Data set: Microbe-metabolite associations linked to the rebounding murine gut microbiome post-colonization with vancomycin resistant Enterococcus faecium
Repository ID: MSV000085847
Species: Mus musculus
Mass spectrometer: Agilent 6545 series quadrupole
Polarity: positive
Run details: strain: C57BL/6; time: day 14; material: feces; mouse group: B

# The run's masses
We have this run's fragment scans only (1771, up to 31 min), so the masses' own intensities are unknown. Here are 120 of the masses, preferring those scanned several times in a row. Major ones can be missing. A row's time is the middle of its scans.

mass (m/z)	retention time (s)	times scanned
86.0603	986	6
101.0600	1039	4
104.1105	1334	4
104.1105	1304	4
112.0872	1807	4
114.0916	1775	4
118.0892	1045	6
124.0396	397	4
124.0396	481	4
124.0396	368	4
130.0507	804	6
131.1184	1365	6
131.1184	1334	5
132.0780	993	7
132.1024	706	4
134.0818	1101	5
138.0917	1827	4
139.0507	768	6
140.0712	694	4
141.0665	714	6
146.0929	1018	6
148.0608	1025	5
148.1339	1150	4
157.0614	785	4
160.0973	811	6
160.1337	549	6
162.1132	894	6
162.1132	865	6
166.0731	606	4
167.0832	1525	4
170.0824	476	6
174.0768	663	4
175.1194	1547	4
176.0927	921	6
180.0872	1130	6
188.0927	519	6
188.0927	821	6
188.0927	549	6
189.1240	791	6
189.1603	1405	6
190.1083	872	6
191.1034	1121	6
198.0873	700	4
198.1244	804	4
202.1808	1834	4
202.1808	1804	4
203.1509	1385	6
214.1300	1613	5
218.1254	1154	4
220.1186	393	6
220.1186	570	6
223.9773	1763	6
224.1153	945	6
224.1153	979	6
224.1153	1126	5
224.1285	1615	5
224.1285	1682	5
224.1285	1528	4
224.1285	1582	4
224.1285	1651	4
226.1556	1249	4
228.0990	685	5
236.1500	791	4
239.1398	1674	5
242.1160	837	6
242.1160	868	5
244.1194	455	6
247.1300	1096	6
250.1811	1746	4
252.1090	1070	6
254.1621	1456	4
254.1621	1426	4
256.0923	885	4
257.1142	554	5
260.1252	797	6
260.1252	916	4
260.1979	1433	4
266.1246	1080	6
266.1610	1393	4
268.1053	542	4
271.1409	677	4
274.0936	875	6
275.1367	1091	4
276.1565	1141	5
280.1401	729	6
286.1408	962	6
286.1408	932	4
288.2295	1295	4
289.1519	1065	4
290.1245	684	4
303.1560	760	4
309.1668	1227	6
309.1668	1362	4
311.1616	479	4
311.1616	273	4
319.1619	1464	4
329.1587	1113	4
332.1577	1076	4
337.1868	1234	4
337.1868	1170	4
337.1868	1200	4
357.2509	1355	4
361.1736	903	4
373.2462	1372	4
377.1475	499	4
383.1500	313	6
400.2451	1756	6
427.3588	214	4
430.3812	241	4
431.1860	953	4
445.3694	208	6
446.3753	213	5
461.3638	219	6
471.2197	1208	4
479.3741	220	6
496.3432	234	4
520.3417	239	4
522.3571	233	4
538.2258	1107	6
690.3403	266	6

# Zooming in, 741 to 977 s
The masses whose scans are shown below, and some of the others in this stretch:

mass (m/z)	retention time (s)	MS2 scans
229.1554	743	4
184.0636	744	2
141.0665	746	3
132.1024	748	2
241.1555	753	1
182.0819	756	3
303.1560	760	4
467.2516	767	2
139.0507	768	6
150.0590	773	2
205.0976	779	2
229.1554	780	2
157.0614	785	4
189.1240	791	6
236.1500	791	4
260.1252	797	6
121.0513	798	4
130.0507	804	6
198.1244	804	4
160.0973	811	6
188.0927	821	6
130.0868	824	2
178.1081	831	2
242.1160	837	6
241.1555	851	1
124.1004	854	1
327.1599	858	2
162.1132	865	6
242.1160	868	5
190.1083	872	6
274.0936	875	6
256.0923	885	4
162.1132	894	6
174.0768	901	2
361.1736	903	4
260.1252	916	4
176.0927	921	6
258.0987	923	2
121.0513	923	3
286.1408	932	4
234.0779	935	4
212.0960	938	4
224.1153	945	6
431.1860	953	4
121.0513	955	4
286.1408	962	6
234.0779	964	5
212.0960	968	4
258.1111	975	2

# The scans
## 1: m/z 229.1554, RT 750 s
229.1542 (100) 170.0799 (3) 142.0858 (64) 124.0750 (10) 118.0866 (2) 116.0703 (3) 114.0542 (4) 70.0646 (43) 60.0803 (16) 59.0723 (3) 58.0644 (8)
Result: Tentatively Tmap, CC(C(=O)N1CCCC1C(=O)[O-])[N+](C)(C)C or a related isomer (C11H21N2O3, [M]+). Confidence 0.51. Class: Carboxylic acids and derivatives.
Peak assignments:
229.1542 C11H21N2O3+ precursor
170.0799 C8H12NO3+ loss of C3H9N
142.0858 C7H12NO2+ loss of C4H9NO
124.0750 C7H10NO+ loss of C4H11NO2
116.0703 C5H10NO2+ loss of C6H11NO
114.0542 C5H8NO2+ loss of C6H13NO
70.0646 C4H8N+ loss of C7H13NO3
60.0803 C3H10N+ loss of C8H11NO3
58.0644 C3H8N+ loss of C8H13NO3
Candidates for C11H20N2O3 [M]+, with the chance of each:
Tmap, CC(C(=O)N1CCCC1C(=O)[O-])[N+](C)(C)C 41%
not listed 59%

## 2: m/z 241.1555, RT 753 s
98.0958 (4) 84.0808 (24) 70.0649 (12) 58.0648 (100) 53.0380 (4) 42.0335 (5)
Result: The ion is C12H21N2O3+. Confidence 0.99.
Peak assignments:
84.0808 C5H10N+ loss of C7H11NO3
70.0649 C4H8N+ loss of C8H13NO3
58.0648 C3H8N+ loss of C9H13NO3
42.0335 C2H4N+ loss of C10H17NO3

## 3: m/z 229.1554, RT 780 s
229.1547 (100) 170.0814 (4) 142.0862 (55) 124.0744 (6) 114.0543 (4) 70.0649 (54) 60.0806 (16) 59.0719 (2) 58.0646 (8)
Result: Tentatively Tmap, CC(C(=O)N1CCCC1C(=O)[O-])[N+](C)(C)C or a related isomer (C11H21N2O3, [M]+). Confidence 0.51. Class: Carboxylic acids and derivatives.
Peak assignments:
229.1547 C11H21N2O3+ precursor
170.0814 C8H12NO3+ loss of C3H9N
142.0862 C7H12NO2+ loss of C4H9NO
114.0543 C5H8NO2+ loss of C6H13NO
70.0649 C4H8N+ loss of C7H13NO3
60.0806 C3H10N+ loss of C8H11NO3
58.0646 C3H8N+ loss of C8H13NO3
Candidates for C11H20N2O3 [M]+, with the chance of each:
Tmap, CC(C(=O)N1CCCC1C(=O)[O-])[N+](C)(C)C 44%
not listed 56%

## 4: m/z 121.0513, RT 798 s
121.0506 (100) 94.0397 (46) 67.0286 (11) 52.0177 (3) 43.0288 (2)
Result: [M+H]+ of Purine (C5H4N4); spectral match. c1ncc2nc[nH]c2n1 Regioisomers cannot be ruled out by MS2.
Peak assignments:
121.0506 C5H5N4+ precursor
94.0397 C4H4N3+ loss of HCN
67.0286 C3H3N2+ loss of C2H2N2
52.0177 C3H2N+ loss of C2H3N3

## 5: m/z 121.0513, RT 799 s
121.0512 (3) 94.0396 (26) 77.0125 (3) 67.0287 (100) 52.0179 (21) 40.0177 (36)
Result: [M+H]+ of Purine (C5H4N4); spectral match. c1ncc2nc[nH]c2n1. Compound class: Organoheterocyclic compounds > Imidazopyrimidines.
Peak assignments:
121.0512 C5H5N4+ precursor
94.0396 C4H4N3+ loss of HCN
67.0287 C3H3N2+ loss of C2H2N2
52.0179 C3H2N+ loss of C2H3N3
40.0177 C2H2N+ loss of C3H3N3

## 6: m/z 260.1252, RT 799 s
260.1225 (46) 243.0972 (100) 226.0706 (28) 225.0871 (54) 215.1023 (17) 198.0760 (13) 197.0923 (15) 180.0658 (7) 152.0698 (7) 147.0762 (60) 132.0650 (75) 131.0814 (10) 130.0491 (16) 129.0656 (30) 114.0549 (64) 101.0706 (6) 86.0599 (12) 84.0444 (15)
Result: C10H18N3O5+; most likely C10H17N3O5 as [M+H]+. No structure assigned. Confidence 0.99. Class: Carboxylic acids and derivatives.
Peak assignments:
260.1225 C10H18N3O5+ precursor
243.0972 C10H15N2O5+ loss of NH3
225.0871 C10H13N2O4+ loss of H2O + NH3
215.1023 C9H15N2O4+ loss of CH3NO
198.0760 C9H12NO4+ loss of CH6N2O
197.0923 C9H13N2O3+ loss of CH5NO2
180.0658 C9H10NO3+
152.0698 C8H10NO2+ loss of C2H8N2O3
147.0762 C5H11N2O3+ loss of C5H7NO2
132.0650 C5H10NO3+ loss of C5H8N2O2
131.0814 C5H11N2O2+ loss of C5H7NO3
130.0491 C5H8NO3+ loss of C5H10N2O2
129.0656 C5H9N2O2+ loss of C5H9NO3
114.0549 C5H8NO2+ loss of C5H10N2O3
101.0706 C4H9N2O+ loss of C6H9NO4
86.0599 C4H8NO+ loss of C6H10N2O4
84.0444 C4H6NO+ loss of C6H12N2O4
Candidates for C10H17N3O5 [M+H]+, with the chance of each:
NC(=O)CCCC(=O)NC(CCC(N)=O)C(=O)O (in silico) 17%
not listed 83%

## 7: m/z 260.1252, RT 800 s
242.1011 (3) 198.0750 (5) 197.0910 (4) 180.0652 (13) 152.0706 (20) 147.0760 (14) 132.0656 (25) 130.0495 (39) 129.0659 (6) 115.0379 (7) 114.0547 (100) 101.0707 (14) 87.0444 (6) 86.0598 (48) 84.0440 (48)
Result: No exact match. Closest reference: Glu-Gln, NC(=O)CCC(NC(=O)C(N)CCC(=O)O)C(=O)O ([M+H]+ 276.1190), shifted by -15.9949 (-O). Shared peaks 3, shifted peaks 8. That gives C10H17N3O5 ([M+H]+). The link is tentative.
Peak assignments:
197.0910 C9H13N2O3+ loss of CH5NO2
180.0652 C9H10NO3+
152.0706 C8H10NO2+ loss of C2H8N2O3
147.0760 C5H11N2O3+ loss of C5H7NO2
132.0656 C5H10NO3+ loss of C5H8N2O2
130.0495 C5H8NO3+ loss of C5H10N2O2
114.0547 C5H8NO2+ loss of C5H10N2O3
101.0707 C4H9N2O+ loss of C6H9NO4
86.0598 C4H8NO+ loss of C6H10N2O4
84.0440 C4H6NO+ loss of C6H12N2O4

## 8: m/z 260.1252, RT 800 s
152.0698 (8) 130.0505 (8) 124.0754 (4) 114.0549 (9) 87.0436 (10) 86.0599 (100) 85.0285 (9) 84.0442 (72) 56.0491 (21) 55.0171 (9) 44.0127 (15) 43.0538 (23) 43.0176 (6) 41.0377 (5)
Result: C10H18N3O5+; most likely C10H17N3O5 as [M+H]+. No structure assigned. Confidence 0.99. Class: Carboxylic acids and derivatives.
Peak assignments:
152.0698 C8H10NO2+ loss of C2H8N2O3
130.0505 C5H8NO3+ loss of C5H10N2O2
124.0754 C7H10NO+ loss of C3H8N2O4
114.0549 C5H8NO2+ loss of C5H10N2O3
87.0436 C4H7O2+ loss of C6H11N3O3
86.0599 C4H8NO+ loss of C6H10N2O4
85.0285 C4H5O2+ loss of C6H13N3O3
84.0442 C4H6NO+ loss of C6H12N2O4
56.0491 C3H6N+
55.0171 C3H3O+
44.0127 CH2NO+
43.0538 C3H7+
43.0176 C2H3O+
41.0377 C3H5+
Candidates for C10H17N3O5 [M+H]+, with the chance of each:
NC(=O)CCCC(=O)NC(CCC(N)=O)C(=O)O (in silico) 15%
not listed 85%

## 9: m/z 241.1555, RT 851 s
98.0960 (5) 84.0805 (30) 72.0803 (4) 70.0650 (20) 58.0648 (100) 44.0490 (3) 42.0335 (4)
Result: The ion is C12H21N2O3+. Confidence 0.99.
Peak assignments:
98.0960 C6H12N+ loss of C6H9NO3
84.0805 C5H10N+ loss of C7H11NO3
70.0650 C4H8N+ loss of C8H13NO3
58.0648 C3H8N+ loss of C9H13NO3

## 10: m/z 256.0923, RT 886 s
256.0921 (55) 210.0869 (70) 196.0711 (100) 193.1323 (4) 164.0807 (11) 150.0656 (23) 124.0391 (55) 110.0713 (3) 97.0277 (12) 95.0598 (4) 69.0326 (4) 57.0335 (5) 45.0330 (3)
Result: Tentative composition C10H14N3O5+. Confidence 0.65.
Peak assignments:
256.0921 C10H14N3O5+ precursor
210.0869 C9H12N3O3+ loss of CH2O2
196.0711 C8H10N3O3+ loss of C2H4O2
164.0807 C8H10N3O+ loss of C2H4O4
150.0656 C7H8N3O+ loss of C3H6O4
124.0391 C6H6NO2+ loss of C4H8N2O3
97.0277 C5H5O2+ loss of C5H9N3O3
57.0335 C3H5O+ loss of C7H9N3O4

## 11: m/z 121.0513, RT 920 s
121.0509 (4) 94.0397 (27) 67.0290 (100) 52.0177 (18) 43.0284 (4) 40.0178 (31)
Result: Neutral formula C5H4N4 ([M+H]+); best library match Purine, SMILES c1ncc2nc[nH]c2n1. Compound class: Organoheterocyclic compounds > Imidazopyrimidines.
Peak assignments:
121.0509 C5H5N4+ precursor
94.0397 C4H4N3+ loss of HCN
67.0290 C3H3N2+ loss of C2H2N2
52.0177 C3H2N+ loss of C2H3N3
40.0178 C2H2N+ loss of C3H3N3

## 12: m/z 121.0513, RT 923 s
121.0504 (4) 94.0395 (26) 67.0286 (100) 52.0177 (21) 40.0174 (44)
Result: Level 2: Purine | C5H4N4 | [M+H]+ | c1ncc2nc[nH]c2n1 Isomers are not excluded.
Peak assignments:
121.0504 C5H5N4+ precursor
94.0395 C4H4N3+ loss of HCN
67.0286 C3H3N2+ loss of C2H2N2
52.0177 C3H2N+ loss of C2H3N3
40.0174 C2H2N+ loss of C3H3N3

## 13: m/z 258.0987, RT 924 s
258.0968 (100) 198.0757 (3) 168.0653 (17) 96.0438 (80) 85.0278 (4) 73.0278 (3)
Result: Formula only (level 4): C11H15NO6, [M+H]+.
Peak assignments:
258.0968 C11H16NO6+ precursor
198.0757 C9H12NO4+ loss of C2H4O2
168.0653 C8H10NO3+ loss of C3H6O3
96.0438 C5H6NO+ loss of C6H10O5
85.0278 C4H5O2+ loss of C7H11NO4

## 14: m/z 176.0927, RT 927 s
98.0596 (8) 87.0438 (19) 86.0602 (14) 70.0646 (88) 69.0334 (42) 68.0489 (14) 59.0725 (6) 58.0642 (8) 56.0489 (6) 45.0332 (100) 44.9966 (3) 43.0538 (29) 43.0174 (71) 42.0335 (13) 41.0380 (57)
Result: C7H14NO4+; most likely C7H13NO4 as [M+H]+. No structure assigned. Confidence 0.99.
Peak assignments:
98.0596 C5H8NO+ loss of C2H6O3
87.0438 C4H7O2+ loss of C3H7NO2
86.0602 C4H8NO+ loss of C3H6O3
70.0646 C4H8N+ loss of C3H6O4
69.0334 C4H5O+ loss of C3H9NO3
68.0489 C4H6N+ loss of C3H8O4
58.0642 C3H8N+ loss of C4H6O4
56.0489 C3H6N+ loss of C4H8O4
45.0332 C2H5O+ loss of C5H9NO3
43.0538 C3H7+ loss of C4H7NO4
43.0174 C2H3O+ loss of C5H11NO3
42.0335 C2H4N+ loss of C5H10O4
41.0380 C3H5+ loss of C4H9NO4
Candidates for C7H13NO4 [M+H]+, with the chance of each:
Spermidic acid, O=C(O)CCCNCCC(=O)O 22%
4-[(2-methoxyacetyl)amino]butanoic acid, COCC(=O)NCCCC(=O)O 3%
not listed 75%

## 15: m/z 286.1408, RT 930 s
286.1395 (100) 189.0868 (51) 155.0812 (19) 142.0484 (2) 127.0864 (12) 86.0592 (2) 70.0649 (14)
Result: C12H20N3O5+; most likely C12H19N3O5 as [M+H]+. No structure assigned. Confidence 0.99.
Peak assignments:
286.1395 C12H20N3O5+ precursor
189.0868 C7H13N2O4+ loss of C5H7NO
155.0812 C7H11N2O2+ loss of C5H9NO3
127.0864 C6H11N2O+ loss of C6H9NO4
86.0592 C4H8NO+
70.0649 C4H8N+
Candidates for C12H19N3O5 [M+H]+, with the chance of each:
Glycyl-prolyl-hydroxyproline, NCC(=O)N1CCCC1C(=O)N1CC(O)CC1C(=O)O 25%
O=C(O)CNC(=O)C1CC(O)CN1C(=O)C1CCCN1 8%
O=C(NCC(=O)N1CC(O)CC1C(=O)O)C1CCCN1 (in silico) 7%
not listed 60%

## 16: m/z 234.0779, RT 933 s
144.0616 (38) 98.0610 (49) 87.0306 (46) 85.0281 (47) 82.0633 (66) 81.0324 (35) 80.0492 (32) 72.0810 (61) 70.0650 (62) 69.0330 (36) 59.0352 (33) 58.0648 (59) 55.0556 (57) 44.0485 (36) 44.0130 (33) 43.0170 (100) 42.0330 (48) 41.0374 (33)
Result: The ion is C7H17NNaO4S+. This ion alone may not settle the call. Confidence 0.96.
Peak assignments:
85.0281 C4H5O2+
82.0633 C3H9NNa+ loss of C4H8O4S
81.0324 C5H5O+
80.0492 C5H6N+
72.0810 C4H10N+ loss of C3H7NaO4S
70.0650 C4H8N+
69.0330 C4H5O+
58.0648 C3H8N+ loss of C4H9NaO4S
44.0485 C2H6N+ loss of C5H11NaO4S
44.0130 CH2NO+
43.0170 C2H3O+
42.0330 C2H4N+

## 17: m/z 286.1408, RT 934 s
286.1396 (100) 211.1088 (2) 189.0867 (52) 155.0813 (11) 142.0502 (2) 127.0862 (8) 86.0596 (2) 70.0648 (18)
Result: C12H20N3O5+; most likely C12H19N3O5 as [M+H]+. No structure assigned. Confidence 1.00. Class: Carboxylic acids and derivatives.
Peak assignments:
286.1396 C12H20N3O5+ precursor
189.0867 C7H13N2O4+ loss of C5H7NO
155.0813 C7H11N2O2+ loss of C5H9NO3
127.0862 C6H11N2O+ loss of C6H9NO4
86.0596 C4H8NO+
70.0648 C4H8N+
Candidates for C12H19N3O5 [M+H]+, with the chance of each:
Glycyl-prolyl-hydroxyproline, NCC(=O)N1CCCC1C(=O)N1CC(O)CC1C(=O)O 25%
O=C(O)CNC(=O)C1CC(O)CN1C(=O)C1CCCN1 8%
O=C(NCC(=O)N1CC(O)CC1C(=O)O)C1CCCN1 (in silico) 7%
not listed 60%

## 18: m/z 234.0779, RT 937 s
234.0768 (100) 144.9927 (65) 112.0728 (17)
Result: C7H17NNaO4S+; most likely C7H17NO4S as [M+Na]+. No structure assigned. Confidence 0.99. Class: Organic sulfonic acids and derivatives.
Peak assignments:
234.0768 C7H17NNaO4S+ precursor
144.9927 C3H6NaO3S+ loss of C4H11NO
112.0728 C4H11NNaO+ loss of C3H6O3S
Candidates for C7H17NO4S [M+Na]+, with the chance of each:
C[N+](C)(CCO)CCCS(=O)(=O)[O-] 54%
not listed 46%

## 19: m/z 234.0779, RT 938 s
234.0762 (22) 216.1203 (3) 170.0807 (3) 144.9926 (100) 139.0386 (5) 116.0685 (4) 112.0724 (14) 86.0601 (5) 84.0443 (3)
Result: C7H17NNaO4S+; most likely C7H17NO4S as [M+Na]+. No structure assigned. Confidence 0.93. Class: Organic sulfonic acids and derivatives.
Peak assignments:
234.0762 C7H17NNaO4S+ precursor
144.9926 C3H6NaO3S+ loss of C4H11NO
112.0724 C4H11NNaO+ loss of C3H6O3S
86.0601 C4H8NO+
Candidates for C7H17NO4S [M+Na]+, with the chance of each:
C[N+](C)(CCO)CCCS(=O)(=O)[O-] 54%
not listed 46%

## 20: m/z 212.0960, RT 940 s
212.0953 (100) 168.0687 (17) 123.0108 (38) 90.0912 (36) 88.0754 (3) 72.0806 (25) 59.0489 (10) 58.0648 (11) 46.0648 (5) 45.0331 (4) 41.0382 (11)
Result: The ion is C7H18NO4S+. Confidence 1.00. Class: Organic sulfonic acids and derivatives.
Peak assignments:
212.0953 C7H18NO4S+ precursor
168.0687 C5H14NO3S+ loss of C2H4O
123.0108 C3H7O3S+ loss of C4H11NO
90.0912 C4H12NO+ loss of C3H6O3S
88.0754 C4H10NO+ loss of C3H8O3S
72.0806 C4H10N+ loss of C3H8O4S
59.0489 C3H7O+ loss of C4H11NO3S
58.0648 C3H8N+ loss of C4H10O4S
46.0648 C2H8N+ loss of C5H10O4S
45.0331 C2H5O+ loss of C5H13NO3S
41.0382 C3H5+

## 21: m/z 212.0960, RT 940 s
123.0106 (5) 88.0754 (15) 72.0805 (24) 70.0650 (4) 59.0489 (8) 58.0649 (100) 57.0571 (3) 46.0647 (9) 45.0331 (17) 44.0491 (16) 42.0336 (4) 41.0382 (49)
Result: The ion is C7H18NO4S+. Confidence 0.98. Class: Organic sulfonic acids and derivatives.
Peak assignments:
123.0106 C3H7O3S+ loss of C4H11NO
88.0754 C4H10NO+ loss of C3H8O3S
72.0805 C4H10N+ loss of C3H8O4S
70.0650 C4H8N+
59.0489 C3H7O+ loss of C4H11NO3S
58.0649 C3H8N+ loss of C4H10O4S
46.0647 C2H8N+ loss of C5H10O4S
45.0331 C2H5O+ loss of C5H13NO3S
44.0491 C2H6N+ loss of C5H12O4S
41.0382 C3H5+

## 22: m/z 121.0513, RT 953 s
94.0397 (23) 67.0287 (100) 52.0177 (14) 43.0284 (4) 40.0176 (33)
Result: [M+H]+ of Purine (C5H4N4); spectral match. c1ncc2nc[nH]c2n1 Regioisomers cannot be ruled out by MS2.
Peak assignments:
94.0397 C4H4N3+ loss of HCN
67.0287 C3H3N2+ loss of C2H2N2
52.0177 C3H2N+ loss of C2H3N3
40.0176 C2H2N+ loss of C3H3N3

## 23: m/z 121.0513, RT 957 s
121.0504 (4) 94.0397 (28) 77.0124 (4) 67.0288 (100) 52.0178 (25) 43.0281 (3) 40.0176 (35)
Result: Putatively Purine (C5H4N4, [M+H]+): c1ncc2nc[nH]c2n1.
Peak assignments:
121.0504 C5H5N4+ precursor
94.0397 C4H4N3+ loss of HCN
67.0288 C3H3N2+ loss of C2H2N2
52.0178 C3H2N+ loss of C2H3N3
40.0176 C2H2N+ loss of C3H3N3

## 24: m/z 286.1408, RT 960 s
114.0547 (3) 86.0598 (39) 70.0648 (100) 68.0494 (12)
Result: C12H20N3O5+; most likely C12H19N3O5 as [M+H]+. No structure assigned. Confidence 1.00. Class: Carboxylic acids and derivatives.
Peak assignments:
86.0598 C4H8NO+
70.0648 C4H8N+
68.0494 C4H6N+
Candidates for C12H19N3O5 [M+H]+, with the chance of each:
O=C(O)CNC(=O)C1CC(O)CN1C(=O)C1CCCN1 48%
Glycyl-prolyl-hydroxyproline, NCC(=O)N1CCCC1C(=O)N1CC(O)CC1C(=O)O 4%
not listed 48%

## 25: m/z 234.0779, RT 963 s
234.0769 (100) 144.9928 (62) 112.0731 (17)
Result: C7H17NNaO4S+; most likely C7H17NO4S as [M+Na]+. No structure assigned. Confidence 0.99. Class: Organic sulfonic acids and derivatives.
Peak assignments:
234.0769 C7H17NNaO4S+ precursor
144.9928 C3H6NaO3S+ loss of C4H11NO
112.0731 C4H11NNaO+ loss of C3H6O3S
Candidates for C7H17NO4S [M+Na]+, with the chance of each:
C[N+](C)(CCO)CCCS(=O)(=O)[O-] 54%
not listed 46%

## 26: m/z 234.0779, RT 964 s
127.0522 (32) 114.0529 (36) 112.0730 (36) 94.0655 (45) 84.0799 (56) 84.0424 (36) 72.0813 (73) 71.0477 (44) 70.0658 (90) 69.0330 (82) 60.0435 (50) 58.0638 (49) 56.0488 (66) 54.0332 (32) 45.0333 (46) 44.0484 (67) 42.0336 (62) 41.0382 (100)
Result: The ion is C7H17NNaO4S+. This ion alone may not settle the call. Confidence 0.96.
Peak assignments:
114.0529 C3H9NNaO2+ loss of C4H8O2S
112.0730 C4H11NNaO+ loss of C3H6O3S
94.0655 C6H8N+
84.0799 C5H10N+
84.0424 C2H7NNaO+ loss of C5H10O3S
72.0813 C4H10N+ loss of C3H7NaO4S
70.0658 C4H8N+
69.0330 C4H5O+
60.0435 C2H6NO+ loss of C5H11NaO3S
56.0488 C3H6N+
54.0332 C3H4N+
45.0333 C2H5O+ loss of C5H12NNaO3S
44.0484 C2H6N+ loss of C5H11NaO4S
42.0336 C2H4N+
41.0382 C3H5+

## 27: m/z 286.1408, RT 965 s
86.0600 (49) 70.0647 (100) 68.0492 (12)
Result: C12H20N3O5+; most likely C12H19N3O5 as [M+H]+. No structure assigned. Confidence 0.99. Class: Carboxylic acids and derivatives.
Peak assignments:
86.0600 C4H8NO+
70.0647 C4H8N+
68.0492 C4H6N+
Candidates for C12H19N3O5 [M+H]+, with the chance of each:
O=C(O)CNC(=O)C1CC(O)CN1C(=O)C1CCCN1 48%
Glycyl-prolyl-hydroxyproline, NCC(=O)N1CCCC1C(=O)N1CC(O)CC1C(=O)O 4%
not listed 48%

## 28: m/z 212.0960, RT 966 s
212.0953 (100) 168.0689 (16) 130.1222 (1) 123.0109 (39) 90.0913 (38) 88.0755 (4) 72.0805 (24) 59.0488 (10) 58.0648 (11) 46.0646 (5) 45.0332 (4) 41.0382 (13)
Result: The ion is C7H18NO4S+. Confidence 1.00. Class: Organic sulfonic acids and derivatives.
Peak assignments:
212.0953 C7H18NO4S+ precursor
168.0689 C5H14NO3S+ loss of C2H4O
123.0109 C3H7O3S+ loss of C4H11NO
90.0913 C4H12NO+ loss of C3H6O3S
88.0755 C4H10NO+ loss of C3H8O3S
72.0805 C4H10N+ loss of C3H8O4S
59.0488 C3H7O+ loss of C4H11NO3S
58.0648 C3H8N+ loss of C4H10O4S
46.0646 C2H8N+ loss of C5H10O4S
45.0332 C2H5O+ loss of C5H13NO3S
41.0382 C3H5+

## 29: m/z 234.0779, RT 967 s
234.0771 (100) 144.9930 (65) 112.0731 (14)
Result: C7H17NNaO4S+; most likely C7H17NO4S as [M+Na]+. No structure assigned. Confidence 0.99. Class: Organic sulfonic acids and derivatives.
Peak assignments:
234.0771 C7H17NNaO4S+ precursor
144.9930 C3H6NaO3S+ loss of C4H11NO
112.0731 C4H11NNaO+ loss of C3H6O3S
Candidates for C7H17NO4S [M+Na]+, with the chance of each:
C[N+](C)(CCO)CCCS(=O)(=O)[O-] 54%
not listed 46%

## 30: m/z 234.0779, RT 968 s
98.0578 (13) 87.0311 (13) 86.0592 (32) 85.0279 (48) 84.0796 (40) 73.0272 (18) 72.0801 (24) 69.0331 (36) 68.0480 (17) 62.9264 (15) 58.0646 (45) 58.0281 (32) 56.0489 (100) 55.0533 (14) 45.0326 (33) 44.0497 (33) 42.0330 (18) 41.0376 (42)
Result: The ion is C7H17NNaO4S+. This ion alone may not settle the call. Confidence 0.96.
Peak assignments:
98.0578 C3H9NNaO+ loss of C4H8O3S
86.0592 C4H8NO+
85.0279 C4H5O2+
72.0801 C4H10N+ loss of C3H7NaO4S
69.0331 C4H5O+
58.0646 C3H8N+ loss of C4H9NaO4S
58.0281 C2H4NO+
56.0489 C3H6N+
55.0533 C4H7+
45.0326 C2H5O+ loss of C5H12NNaO3S
44.0497 C2H6N+ loss of C5H11NaO4S
42.0330 C2H4N+
41.0376 C3H5+

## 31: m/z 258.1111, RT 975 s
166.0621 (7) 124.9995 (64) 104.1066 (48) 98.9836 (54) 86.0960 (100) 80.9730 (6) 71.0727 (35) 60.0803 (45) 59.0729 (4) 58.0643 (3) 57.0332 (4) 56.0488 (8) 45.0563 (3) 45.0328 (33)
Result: [M+H]+ of Glycero-3-phosphocholine (C8H20NO6P); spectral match. C[N+](C)(C)CCOP(=O)([O-])OCC(O)CO Regioisomers cannot be ruled out by MS2. Compound class: Lipids and lipid-like molecules > Glycerophospholipids.
Peak assignments:
166.0621 C5H13NO3P+ (piece *P(=O)([O-])OCC[N+](C)(C)C)
124.9995 C2H6O4P+ loss of C6H15NO2
104.1066 C5H14NO+ choline
98.9836 H4O4P+ loss of C8H17NO2
86.0960 C5H12N+ loss of C3H9O6P
80.9730 H2O3P+ loss of C8H19NO3
60.0803 C3H10N+ protonated trimethylamine
58.0643 C3H8N+ dimethyliminium
57.0332 C3H5O+
56.0488 C3H6N+
45.0328 C2H5O+

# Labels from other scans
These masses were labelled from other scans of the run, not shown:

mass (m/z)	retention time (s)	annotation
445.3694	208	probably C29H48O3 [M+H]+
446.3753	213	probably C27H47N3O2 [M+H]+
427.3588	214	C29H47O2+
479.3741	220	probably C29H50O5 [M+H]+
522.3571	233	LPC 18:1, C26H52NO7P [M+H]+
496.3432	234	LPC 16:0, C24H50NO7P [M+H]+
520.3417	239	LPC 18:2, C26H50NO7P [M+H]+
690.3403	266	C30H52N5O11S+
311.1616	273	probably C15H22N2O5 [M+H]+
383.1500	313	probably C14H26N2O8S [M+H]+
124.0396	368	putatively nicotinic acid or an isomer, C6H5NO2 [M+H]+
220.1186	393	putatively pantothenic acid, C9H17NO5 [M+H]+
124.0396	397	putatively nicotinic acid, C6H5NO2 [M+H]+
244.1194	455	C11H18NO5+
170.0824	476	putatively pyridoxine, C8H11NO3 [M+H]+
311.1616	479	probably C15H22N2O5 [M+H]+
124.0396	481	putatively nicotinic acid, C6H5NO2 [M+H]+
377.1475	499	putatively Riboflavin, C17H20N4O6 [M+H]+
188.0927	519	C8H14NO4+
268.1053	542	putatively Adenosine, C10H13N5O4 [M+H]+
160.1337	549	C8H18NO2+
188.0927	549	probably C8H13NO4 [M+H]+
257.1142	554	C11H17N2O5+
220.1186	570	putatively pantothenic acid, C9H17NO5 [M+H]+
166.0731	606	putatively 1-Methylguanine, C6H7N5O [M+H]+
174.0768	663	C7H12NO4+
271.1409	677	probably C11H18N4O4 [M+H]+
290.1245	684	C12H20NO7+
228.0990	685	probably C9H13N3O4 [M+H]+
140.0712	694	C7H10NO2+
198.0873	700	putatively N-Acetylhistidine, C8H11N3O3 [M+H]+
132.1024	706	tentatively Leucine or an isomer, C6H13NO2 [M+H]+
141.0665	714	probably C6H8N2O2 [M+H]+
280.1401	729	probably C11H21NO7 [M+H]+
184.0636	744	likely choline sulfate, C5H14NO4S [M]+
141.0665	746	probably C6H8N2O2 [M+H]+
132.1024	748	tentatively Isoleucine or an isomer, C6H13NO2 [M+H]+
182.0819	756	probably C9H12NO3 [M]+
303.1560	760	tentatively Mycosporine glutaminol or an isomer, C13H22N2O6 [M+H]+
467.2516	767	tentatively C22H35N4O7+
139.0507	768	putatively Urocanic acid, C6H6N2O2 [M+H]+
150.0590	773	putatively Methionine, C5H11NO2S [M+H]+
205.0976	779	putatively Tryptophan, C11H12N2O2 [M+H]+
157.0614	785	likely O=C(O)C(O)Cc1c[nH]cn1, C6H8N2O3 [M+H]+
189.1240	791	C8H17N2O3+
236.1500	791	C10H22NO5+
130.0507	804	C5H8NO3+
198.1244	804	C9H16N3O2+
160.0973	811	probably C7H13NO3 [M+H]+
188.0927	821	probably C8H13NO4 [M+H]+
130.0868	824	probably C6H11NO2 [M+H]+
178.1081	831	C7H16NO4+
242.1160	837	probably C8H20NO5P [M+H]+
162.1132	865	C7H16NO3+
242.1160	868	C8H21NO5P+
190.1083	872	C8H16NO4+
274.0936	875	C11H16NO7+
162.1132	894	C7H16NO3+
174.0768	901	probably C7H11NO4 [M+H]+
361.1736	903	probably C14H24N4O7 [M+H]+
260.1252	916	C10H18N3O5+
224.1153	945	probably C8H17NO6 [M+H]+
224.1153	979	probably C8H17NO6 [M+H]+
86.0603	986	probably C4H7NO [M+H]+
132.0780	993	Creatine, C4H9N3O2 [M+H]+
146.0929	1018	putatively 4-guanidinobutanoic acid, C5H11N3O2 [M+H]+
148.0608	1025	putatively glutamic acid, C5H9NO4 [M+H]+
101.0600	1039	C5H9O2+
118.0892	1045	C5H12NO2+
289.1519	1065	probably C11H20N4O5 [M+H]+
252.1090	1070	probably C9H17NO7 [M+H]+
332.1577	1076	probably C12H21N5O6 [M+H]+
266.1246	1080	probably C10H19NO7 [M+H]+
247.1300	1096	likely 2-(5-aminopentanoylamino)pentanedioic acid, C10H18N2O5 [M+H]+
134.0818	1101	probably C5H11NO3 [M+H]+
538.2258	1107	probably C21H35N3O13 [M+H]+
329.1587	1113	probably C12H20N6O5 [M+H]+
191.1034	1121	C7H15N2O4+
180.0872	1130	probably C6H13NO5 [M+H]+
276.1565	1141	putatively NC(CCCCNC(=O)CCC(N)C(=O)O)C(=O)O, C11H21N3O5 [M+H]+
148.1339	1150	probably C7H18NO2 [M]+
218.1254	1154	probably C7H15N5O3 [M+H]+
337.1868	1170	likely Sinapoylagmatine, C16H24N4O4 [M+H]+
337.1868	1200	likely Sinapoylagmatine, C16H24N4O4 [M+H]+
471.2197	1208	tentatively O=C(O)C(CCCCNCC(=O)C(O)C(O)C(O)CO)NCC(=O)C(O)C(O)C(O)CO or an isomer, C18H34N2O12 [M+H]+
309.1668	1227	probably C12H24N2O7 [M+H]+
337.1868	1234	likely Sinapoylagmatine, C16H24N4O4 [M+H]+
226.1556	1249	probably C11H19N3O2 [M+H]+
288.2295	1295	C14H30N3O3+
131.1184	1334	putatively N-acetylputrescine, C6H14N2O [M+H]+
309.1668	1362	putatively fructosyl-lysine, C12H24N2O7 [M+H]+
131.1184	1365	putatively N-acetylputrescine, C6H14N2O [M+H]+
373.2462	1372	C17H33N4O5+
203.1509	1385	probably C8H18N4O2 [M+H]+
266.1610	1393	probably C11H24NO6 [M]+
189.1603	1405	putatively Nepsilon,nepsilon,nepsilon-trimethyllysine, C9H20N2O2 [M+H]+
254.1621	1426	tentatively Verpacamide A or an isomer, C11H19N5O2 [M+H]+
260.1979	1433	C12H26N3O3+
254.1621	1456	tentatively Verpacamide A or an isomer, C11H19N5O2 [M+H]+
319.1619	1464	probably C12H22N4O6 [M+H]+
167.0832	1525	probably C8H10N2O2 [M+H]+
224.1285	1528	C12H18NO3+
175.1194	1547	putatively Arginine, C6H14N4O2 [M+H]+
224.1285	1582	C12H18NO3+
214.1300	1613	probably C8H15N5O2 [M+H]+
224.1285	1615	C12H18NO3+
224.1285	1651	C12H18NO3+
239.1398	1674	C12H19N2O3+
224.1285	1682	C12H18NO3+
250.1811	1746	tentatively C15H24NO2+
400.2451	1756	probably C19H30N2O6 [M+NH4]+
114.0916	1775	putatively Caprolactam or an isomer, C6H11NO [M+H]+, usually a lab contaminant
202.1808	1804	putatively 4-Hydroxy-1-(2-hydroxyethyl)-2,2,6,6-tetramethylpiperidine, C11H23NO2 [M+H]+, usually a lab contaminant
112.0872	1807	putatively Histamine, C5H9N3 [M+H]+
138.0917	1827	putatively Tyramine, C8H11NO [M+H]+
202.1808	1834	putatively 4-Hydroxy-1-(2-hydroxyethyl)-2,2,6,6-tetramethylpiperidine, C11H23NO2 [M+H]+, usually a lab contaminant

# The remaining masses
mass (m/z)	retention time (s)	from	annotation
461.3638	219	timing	probably [M+H-H2O]+ of the molecule that gives 479.3741 (C29H50O5)
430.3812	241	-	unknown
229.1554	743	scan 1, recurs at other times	tentatively Tmap or an isomer, C11H21N2O3 [M]+ (perhaps background, or a peak's tail)
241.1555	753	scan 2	C12H21N2O3+
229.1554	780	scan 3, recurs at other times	tentatively Tmap or an isomer, C11H21N2O3 [M]+ (perhaps background, or a peak's tail)
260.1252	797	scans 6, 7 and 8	probably C10H17N3O5 [M+H]+
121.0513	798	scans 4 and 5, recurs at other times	putatively Purine, C5H4N4 [M+H]+ (perhaps background, or a peak's tail)
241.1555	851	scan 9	C12H21N2O3+
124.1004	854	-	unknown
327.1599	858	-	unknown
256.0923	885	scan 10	tentatively C10H14N3O5+
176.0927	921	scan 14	probably C7H13NO4 [M+H]+
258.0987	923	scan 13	probably C11H15NO6 [M+H]+
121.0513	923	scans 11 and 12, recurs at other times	putatively Purine, C5H4N4 [M+H]+ (perhaps background, or a peak's tail)
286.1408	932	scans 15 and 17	probably C12H19N3O5 [M+H]+
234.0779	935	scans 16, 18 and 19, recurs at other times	probably C7H17NO4S [M+Na]+ (perhaps background, or a peak's tail)
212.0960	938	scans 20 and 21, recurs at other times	C7H18NO4S+ (perhaps background, or a peak's tail)
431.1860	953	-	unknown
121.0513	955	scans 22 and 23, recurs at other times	putatively Purine, C5H4N4 [M+H]+ (perhaps background, or a peak's tail)
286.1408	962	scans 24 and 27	probably C12H19N3O5 [M+H]+
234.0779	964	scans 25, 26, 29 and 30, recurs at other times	probably C7H17NO4S [M+Na]+ (perhaps background, or a peak's tail)
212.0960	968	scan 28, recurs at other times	C7H18NO4S+ (perhaps background, or a peak's tail)
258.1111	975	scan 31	putatively Glycero-3-phosphocholine, C8H20NO6P [M+H]+
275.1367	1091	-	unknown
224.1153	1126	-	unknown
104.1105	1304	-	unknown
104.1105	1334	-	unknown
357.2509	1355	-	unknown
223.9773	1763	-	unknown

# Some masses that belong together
- At 220 s, 2 masses probably come from one molecule, C29H50O5: 479.3741 [M+H]+ and 461.3638 [M+H-H2O]+.